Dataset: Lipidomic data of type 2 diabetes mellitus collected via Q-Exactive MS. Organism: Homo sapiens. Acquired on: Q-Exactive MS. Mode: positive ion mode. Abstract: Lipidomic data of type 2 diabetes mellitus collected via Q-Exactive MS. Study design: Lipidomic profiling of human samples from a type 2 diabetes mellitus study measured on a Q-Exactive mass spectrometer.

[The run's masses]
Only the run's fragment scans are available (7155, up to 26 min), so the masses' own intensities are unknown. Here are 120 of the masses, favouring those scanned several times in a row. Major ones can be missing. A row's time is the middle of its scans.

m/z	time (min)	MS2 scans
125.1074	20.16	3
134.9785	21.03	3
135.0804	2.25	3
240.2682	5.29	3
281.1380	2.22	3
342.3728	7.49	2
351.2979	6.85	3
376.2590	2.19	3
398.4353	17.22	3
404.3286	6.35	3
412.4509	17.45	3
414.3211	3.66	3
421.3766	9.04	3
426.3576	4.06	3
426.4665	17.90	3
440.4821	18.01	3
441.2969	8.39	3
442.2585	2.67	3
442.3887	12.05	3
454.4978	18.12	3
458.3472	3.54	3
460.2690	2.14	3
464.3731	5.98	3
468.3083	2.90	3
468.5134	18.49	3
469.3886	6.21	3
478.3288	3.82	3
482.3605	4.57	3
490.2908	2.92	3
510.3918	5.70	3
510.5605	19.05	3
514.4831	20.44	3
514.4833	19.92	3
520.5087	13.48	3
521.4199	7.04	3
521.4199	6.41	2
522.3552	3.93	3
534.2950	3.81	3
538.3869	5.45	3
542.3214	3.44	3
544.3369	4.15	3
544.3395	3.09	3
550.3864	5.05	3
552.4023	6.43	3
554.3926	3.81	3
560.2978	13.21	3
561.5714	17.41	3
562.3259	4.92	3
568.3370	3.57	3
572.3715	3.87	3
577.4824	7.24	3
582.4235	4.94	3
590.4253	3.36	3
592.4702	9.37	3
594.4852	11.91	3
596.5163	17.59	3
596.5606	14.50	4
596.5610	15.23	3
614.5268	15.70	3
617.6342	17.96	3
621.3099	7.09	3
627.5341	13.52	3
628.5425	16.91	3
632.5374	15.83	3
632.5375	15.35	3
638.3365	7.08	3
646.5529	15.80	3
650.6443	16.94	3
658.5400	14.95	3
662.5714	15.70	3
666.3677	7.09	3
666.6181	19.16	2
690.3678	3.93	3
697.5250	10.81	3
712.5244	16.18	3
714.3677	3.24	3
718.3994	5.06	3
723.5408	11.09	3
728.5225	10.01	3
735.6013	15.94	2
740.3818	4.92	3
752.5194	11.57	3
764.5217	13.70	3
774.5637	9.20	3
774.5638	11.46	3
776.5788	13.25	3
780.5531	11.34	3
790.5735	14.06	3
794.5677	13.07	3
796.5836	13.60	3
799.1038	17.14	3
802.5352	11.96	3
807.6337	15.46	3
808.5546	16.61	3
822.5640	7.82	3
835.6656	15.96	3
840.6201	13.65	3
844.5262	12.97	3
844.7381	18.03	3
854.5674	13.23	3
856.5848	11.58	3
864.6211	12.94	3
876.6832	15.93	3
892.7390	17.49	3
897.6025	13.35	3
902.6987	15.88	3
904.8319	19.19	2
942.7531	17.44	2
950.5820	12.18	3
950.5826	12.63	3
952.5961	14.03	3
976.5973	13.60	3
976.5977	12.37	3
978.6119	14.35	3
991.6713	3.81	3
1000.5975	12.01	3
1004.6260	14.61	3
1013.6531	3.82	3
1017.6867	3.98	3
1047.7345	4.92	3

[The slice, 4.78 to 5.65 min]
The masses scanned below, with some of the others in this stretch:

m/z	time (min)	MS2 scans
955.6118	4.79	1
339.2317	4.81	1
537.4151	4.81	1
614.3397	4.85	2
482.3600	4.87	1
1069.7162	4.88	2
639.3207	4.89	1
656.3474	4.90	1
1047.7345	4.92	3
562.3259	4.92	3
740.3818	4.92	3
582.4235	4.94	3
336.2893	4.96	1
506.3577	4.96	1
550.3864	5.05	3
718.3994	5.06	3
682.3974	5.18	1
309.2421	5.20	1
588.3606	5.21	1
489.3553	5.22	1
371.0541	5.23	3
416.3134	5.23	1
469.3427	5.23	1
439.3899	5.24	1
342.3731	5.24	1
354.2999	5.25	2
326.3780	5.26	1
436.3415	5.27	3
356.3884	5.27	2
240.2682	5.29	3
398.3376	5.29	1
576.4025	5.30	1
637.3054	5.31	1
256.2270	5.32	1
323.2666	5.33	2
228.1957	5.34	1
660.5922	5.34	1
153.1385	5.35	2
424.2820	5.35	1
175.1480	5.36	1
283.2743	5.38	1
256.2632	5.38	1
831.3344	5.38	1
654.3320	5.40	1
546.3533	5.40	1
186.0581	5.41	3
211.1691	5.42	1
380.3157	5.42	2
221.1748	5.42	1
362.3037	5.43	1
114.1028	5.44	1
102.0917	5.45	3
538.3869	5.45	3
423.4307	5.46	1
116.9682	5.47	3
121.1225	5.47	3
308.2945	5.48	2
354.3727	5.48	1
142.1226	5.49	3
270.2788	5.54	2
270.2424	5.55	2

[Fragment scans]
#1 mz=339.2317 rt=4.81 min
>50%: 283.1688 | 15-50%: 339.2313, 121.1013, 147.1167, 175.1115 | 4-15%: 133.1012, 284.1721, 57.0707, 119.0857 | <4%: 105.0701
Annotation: The ion is C23H31O2+.

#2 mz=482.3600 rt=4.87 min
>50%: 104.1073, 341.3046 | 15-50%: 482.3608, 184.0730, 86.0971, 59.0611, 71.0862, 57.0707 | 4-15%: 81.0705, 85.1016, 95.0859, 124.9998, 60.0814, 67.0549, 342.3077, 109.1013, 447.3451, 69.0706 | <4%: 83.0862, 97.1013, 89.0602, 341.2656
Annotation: A weak lead: LPC O-16:0, C24H52NO6P, [M+H]+.
Fragment ions: 57.0707: C4H9+; 60.0814: C3H10N+; 67.0549: C5H7+; 69.0706: C5H9+; 71.0862: C5H11+; 81.0705: C6H9+; 85.1016: C6H13+; 86.0971: C5H12N+; 95.0859: C7H11+; 104.1073: C5H14NO+; 109.1013: C8H13+; 124.9998: C2H6O4P+; 184.0730: C5H15NO4P+; 482.3608: precursor

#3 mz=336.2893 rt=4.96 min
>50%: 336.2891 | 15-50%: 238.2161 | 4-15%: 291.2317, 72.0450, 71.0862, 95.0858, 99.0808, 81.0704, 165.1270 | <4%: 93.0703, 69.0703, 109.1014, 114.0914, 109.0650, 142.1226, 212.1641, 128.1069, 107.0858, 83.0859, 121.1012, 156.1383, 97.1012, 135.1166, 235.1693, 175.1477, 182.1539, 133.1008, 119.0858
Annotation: Likely formula C21H37NO2 ([M+H]+, ion C21H38NO2+).
Fragment ions: 69.0703: C5H9+; 71.0862: C5H11+; 72.0450: C3H6NO+; 81.0704: C6H9+; 83.0859: C6H11+; 93.0703: C7H9+; 95.0858: C7H11+; 97.1012: C7H13+; 99.0808: C6H11O+; 107.0858: C8H11+; 109.0650: C7H9O+; 109.1014: C8H13+; 114.0914: C6H12NO+; 119.0858: C9H11+; 121.1012: C9H13+; 128.1069: C7H14NO+; 133.1008: C10H13+; 135.1166: C10H15+; 142.1226: C8H16NO+ (C13H22O lost); 156.1383: C9H18NO+ (C12H20O lost); 165.1270: C11H17O+ (C10H21NO lost); 175.1477: C13H19+ (C8H19NO2 lost); 182.1539: C11H20NO+ (C10H18O lost); 212.1641: C12H22NO2+ (C9H16 lost); 235.1693: C15H23O2+ (C6H15N lost); 291.2317: C19H31O2+ (C2H7N lost); 336.2891: precursor

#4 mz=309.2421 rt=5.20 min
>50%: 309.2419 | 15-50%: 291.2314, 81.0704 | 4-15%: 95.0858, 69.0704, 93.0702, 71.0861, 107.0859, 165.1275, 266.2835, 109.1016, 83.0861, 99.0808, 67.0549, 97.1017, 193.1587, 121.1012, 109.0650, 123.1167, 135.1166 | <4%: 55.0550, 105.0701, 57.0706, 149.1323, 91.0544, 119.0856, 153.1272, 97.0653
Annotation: The ion is C19H33O3+.
Fragment ions: 55.0550: C4H7+; 57.0706: C4H9+; 67.0549: C5H7+; 69.0704: C5H9+; 71.0861: C5H11+; 81.0704: C6H9+; 83.0861: C6H11+; 91.0544: C7H7+; 93.0702: C7H9+; 95.0858: C7H11+; 97.0653: C6H9O+; 97.1017: C7H13+; 99.0808: C6H11O+; 105.0701: C8H9+; 107.0859: C8H11+; 109.0650: C7H9O+; 109.1016: C8H13+; 119.0856: C9H11+ (C10H22O3 lost); 121.1012: C9H13+ (C10H20O3 lost); 123.1167: C9H15+ (C10H18O3 lost); 135.1166: C10H15+ (C9H18O3 lost); 149.1323: C11H17+ (C8H16O3 lost); 153.1272: C10H17O+ (C9H16O2 lost); 165.1275: C11H17O+ (C8H16O2 lost); 193.1587: C13H21O+ (C6H12O2 lost); 309.2419: precursor

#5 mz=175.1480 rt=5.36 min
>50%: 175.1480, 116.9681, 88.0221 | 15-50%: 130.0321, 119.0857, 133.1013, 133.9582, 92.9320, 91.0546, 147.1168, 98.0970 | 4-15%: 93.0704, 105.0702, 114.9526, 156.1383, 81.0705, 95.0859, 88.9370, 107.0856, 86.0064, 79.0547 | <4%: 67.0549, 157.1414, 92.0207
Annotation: Tentative composition C13H19+. Possibly formed in the source. Some main peaks are unassigned, so the spectrum may be mixed.

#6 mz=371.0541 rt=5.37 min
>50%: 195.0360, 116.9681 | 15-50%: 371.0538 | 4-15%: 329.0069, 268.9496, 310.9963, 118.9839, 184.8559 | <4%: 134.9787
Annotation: Reads as metal adduct ion.

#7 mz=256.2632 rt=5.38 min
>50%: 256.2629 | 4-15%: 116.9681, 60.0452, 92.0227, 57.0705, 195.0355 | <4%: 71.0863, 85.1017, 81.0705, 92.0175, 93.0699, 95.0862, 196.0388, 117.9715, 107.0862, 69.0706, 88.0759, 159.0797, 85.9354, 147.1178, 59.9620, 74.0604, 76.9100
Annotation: Tentative composition C16H34NO+.

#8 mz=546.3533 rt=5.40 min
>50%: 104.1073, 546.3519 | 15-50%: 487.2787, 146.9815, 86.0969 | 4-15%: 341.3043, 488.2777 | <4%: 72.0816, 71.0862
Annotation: Likely formula C26H54NO7P ([M+Na]+, ion C26H54NNaO7P+). Likely class: Glycerophospholipids.
Fragment ions: 86.0969: C5H12N+; 104.1073: C5H14NO+; 146.9815: C2H5NaO4P+; 546.3519: precursor

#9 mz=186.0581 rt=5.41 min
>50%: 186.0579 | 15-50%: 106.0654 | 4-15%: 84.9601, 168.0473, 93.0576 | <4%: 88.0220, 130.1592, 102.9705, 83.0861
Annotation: Tentative composition C8H12NO2S+.
Fragment ions: 83.0861: C6H11+ (C2HNO2S lost); 88.0220: C3H6NS+ (C5H6O2 lost); 93.0576: C6H7N+•; 106.0654: C7H8N+ (CH4O2S lost); 168.0473: C8H10NOS+ (H2O lost); 186.0579: precursor

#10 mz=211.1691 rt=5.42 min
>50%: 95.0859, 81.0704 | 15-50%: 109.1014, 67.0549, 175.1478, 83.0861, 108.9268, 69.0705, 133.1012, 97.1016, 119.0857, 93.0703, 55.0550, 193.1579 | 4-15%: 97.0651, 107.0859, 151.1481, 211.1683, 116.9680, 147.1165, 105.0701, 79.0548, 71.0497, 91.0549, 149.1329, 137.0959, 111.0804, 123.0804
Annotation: Likely the lipid FA 13:1;O (C13H24O3, [M+H-H2O]+).
Fragment ions: 55.0550: C4H7+ (C9H16O2 lost); 67.0549: C5H7+ (C8H16O2 lost); 69.0705: C5H9+ (C8H14O2 lost); 71.0497: C4H7O+ (C9H16O lost); 79.0548: C6H7+ (C7H16O2 lost); 81.0704: C6H9+ (C7H14O2 lost); 83.0861: C6H11+ (C7H12O2 lost); 91.0549: C7H7+; 93.0703: C7H9+ (C6H14O2 lost); 95.0859: C7H11+ (C6H12O2 lost); 97.0651: C6H9O+ (C7H14O lost); 97.1016: C7H13+ (C6H10O2 lost); 105.0701: C8H9+; 107.0859: C8H11+ (C5H12O2 lost); 109.1014: C8H13+ (C5H10O2 lost); 111.0804: C7H11O+ (C6H12O lost); 123.0804: C8H11O+ (C5H12O lost); 133.1012: C10H13+; 137.0959: C9H13O+ (C4H10O lost); 147.1165: C11H15+; 149.1329: C11H17+ (C2H6O2 lost); 151.1481: C11H19+ (C2H4O2 lost); 175.1478: C13H19+ (2 H2O lost); 211.1683: precursor

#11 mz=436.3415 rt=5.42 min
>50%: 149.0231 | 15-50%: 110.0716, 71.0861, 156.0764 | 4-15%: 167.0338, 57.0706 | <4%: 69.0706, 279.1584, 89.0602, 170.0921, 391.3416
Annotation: Likely formula C26H42O4 ([M+NH4]+, ion C26H46NO4+). Likely class: Benzene and substituted derivatives. This scan alone may not settle the call.
Possible structures for C26H42O4 [M+NH4]+ (probability): Dinonyl phthalate, CCCCCCCCCOC(=O)c1ccccc1C(=O)OCCCCCCCCC: 10%; Octyl decyl phthalate, CCCCCCCCCCOC(=O)c1ccccc1C(=O)OCCCCCCCC: 5%; 1-O-heptyl 2-O-undecyl benzene-1,2-dicarboxylate, CCCCCCCCCCCOC(=O)c1ccccc1C(=O)OCCCCCCC: 3%; bis(2-ethylheptyl) benzene-1,2-dicarboxylate, CCCCCC(CC)COC(=O)c1ccccc1C(=O)OCC(CC)CCCCC: 3%; something else: 79%
Fragment ions: 57.0706: C4H9+; 71.0861: C5H11+; 149.0231: C8H5O3+; 167.0338: C8H7O4+

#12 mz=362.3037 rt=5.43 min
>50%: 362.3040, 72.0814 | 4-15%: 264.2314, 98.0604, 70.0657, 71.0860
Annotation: By mass alone: 98.0604 C5H8NO+, 72.0814 C4H10N+, 71.0860 C5H11+, 70.0657 C4H8N+.

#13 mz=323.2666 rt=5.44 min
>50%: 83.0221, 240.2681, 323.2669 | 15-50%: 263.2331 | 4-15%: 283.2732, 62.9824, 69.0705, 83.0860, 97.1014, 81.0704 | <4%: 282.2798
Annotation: By mass alone: 83.0860 C6H11+, 69.0705 C5H9+.

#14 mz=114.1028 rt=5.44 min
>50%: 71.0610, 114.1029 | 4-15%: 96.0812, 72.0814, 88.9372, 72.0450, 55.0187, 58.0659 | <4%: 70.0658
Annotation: Likely formula C5H11N3 ([M+H]+, ion C5H12N3+).
Fragment ions: 58.0659: C3H8N+ (C2H4N2 lost); 71.0610: C3H7N2+ (C2H5N lost); 72.0814: C4H10N+ (CH2N2 lost); 114.1029: precursor

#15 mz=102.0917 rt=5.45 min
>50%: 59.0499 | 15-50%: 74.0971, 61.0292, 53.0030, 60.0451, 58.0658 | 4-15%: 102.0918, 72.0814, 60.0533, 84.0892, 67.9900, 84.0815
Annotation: Tentative composition C5H12NO+.
Fragment ions: 58.0658: C3H8N+ (C2H4O lost); 59.0499: C3H7O+ (C2H5N lost); 60.0451: C2H6NO+ (C3H6 lost); 72.0814: C4H10N+ (CH2O lost); 74.0971: C4H12N+ (CO lost); 84.0815: C5H10N+ (H2O lost); 102.0918: precursor

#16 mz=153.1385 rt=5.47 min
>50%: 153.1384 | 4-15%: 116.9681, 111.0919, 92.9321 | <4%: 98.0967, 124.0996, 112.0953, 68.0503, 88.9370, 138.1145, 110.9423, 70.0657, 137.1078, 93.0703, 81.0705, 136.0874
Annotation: The ion is C9H17N2+.

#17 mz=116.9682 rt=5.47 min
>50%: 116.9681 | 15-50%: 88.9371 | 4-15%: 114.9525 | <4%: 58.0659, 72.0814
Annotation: Reads as inorganic or metal-containing ion.

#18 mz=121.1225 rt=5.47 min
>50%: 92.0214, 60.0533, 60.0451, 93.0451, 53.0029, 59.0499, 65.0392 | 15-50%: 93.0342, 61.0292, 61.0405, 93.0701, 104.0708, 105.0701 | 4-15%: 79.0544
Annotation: Unknown.

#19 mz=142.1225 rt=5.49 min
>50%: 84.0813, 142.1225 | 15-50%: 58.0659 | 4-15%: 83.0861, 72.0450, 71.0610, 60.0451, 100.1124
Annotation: Likely formula C8H15NO ([M+H]+, ion C8H16NO+).
Fragment ions: 58.0659: C3H8N+ (C5H8O lost); 60.0451: C2H6NO+ (C6H10 lost); 72.0450: C3H6NO+ (C5H10 lost); 83.0861: C6H11+ (C2H5NO lost); 84.0813: C5H10N+ (C3H6O lost); 100.1124: C6H14N+ (C2H2O lost); 142.1225: precursor

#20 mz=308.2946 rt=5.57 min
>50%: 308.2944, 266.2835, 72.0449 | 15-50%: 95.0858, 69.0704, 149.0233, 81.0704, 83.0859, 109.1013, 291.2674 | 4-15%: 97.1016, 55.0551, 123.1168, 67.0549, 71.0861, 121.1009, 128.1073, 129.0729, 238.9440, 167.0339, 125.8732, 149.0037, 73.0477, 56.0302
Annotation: The ion is C20H38NO+.
Fragment ions: 55.0551: C4H7+; 67.0549: C5H7+; 69.0704: C5H9+; 71.0861: C5H11+; 72.0449: C3H6NO+; 81.0704: C6H9+; 83.0859: C6H11+; 95.0858: C7H11+; 97.1016: C7H13+; 109.1013: C8H13+ (C12H25NO lost); 121.1009: C9H13+ (C11H25NO lost); 123.1168: C9H15+ (C11H23NO lost); 128.1073: C7H14NO+ (C13H24 lost); 308.2944: precursor

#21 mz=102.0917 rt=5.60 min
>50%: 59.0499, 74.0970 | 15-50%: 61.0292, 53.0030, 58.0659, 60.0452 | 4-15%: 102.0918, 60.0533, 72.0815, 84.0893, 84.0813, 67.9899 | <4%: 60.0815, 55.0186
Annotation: Tentative composition C5H12NO+.
Fragment ions: 58.0659: C3H8N+ (C2H4O lost); 59.0499: C3H7O+ (C2H5N lost); 60.0452: C2H6NO+ (C3H6 lost); 72.0815: C4H10N+ (CH2O lost); 74.0970: C4H12N+ (CO lost); 84.0813: C5H10N+ (H2O lost); 102.0918: precursor

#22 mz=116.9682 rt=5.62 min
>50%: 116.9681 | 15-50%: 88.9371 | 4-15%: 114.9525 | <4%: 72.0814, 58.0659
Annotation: Reads as inorganic or metal-containing ion.

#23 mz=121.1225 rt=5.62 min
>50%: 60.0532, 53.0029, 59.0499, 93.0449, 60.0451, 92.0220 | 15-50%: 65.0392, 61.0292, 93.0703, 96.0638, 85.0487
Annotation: No annotation.

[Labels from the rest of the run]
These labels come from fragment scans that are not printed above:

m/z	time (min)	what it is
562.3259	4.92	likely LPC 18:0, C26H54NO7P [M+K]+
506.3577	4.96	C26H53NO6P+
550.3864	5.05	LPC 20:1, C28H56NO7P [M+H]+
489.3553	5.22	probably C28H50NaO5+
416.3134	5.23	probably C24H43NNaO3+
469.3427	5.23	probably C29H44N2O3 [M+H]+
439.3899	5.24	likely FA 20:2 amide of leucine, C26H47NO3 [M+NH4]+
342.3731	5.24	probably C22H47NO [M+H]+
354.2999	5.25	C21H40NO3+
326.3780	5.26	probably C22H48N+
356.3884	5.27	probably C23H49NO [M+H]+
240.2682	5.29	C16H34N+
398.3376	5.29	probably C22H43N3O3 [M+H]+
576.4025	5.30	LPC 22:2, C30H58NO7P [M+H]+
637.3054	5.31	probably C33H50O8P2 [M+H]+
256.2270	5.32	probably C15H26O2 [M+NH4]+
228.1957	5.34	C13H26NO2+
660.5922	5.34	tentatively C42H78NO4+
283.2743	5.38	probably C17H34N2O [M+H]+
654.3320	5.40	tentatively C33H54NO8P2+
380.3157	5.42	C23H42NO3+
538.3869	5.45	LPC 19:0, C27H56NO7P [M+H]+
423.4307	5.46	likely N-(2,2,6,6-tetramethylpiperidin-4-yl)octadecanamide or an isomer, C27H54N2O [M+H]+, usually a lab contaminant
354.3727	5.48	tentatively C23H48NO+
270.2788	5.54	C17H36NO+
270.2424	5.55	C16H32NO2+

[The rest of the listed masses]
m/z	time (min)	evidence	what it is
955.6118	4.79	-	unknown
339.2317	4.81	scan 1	probably C23H31O2+
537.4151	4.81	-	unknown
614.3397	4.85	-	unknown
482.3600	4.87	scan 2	tentatively LPC O-16:0, C24H52NO6P [M+H]+
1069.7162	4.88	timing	probably [2M+Na]+ of the molecule that gives 562.3259 (likely LPC 18:0)
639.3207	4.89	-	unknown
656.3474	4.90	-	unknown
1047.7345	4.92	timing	probably [2M+H]+ of the molecule that gives 562.3259 (likely LPC 18:0)
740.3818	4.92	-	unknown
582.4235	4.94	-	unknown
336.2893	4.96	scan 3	probably C21H37NO2 [M+H]+
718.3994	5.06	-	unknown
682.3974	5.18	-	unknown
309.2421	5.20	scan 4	C19H33O3+
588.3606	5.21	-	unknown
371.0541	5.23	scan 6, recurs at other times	probably a metal adduct ion (perhaps background, or a peak's tail)
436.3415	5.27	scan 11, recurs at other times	probably C26H42O4 [M+NH4]+ (perhaps background, or a peak's tail)
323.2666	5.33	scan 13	unknown
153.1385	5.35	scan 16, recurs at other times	probably C9H17N2+ (perhaps background, or a peak's tail)
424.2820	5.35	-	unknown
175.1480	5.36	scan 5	tentatively C13H19+ (the spectrum may be mixed)
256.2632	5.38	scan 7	tentatively C16H34NO+
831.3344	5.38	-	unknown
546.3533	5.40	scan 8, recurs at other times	probably C26H54NO7P [M+Na]+ (perhaps background, or a peak's tail)
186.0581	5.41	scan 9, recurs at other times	tentatively C8H12NO2S+ (perhaps background, or a peak's tail)
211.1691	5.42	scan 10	likely FA 13:1;O, C13H24O3 [M+H-H2O]+
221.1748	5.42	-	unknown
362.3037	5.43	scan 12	unknown
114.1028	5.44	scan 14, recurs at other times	probably C5H11N3 [M+H]+ (perhaps background, or a peak's tail)
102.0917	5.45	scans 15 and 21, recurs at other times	tentatively C5H12NO+ (perhaps background, or a peak's tail)
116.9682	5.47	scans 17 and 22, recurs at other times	probably an inorganic or metal-containing ion (perhaps background, or a peak's tail)
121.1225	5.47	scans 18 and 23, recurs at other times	unknown (perhaps background, or a peak's tail)
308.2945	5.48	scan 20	C20H38NO+
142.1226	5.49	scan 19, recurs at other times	probably C8H15NO [M+H]+ (perhaps background, or a peak's tail)

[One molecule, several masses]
- At 4.92 min, 3 masses probably come from one molecule, likely LPC 18:0 (C26H54NO7P): 562.3259 [M+K]+, 1047.7345 [2M+H]+ and 1069.7162 [2M+Na]+.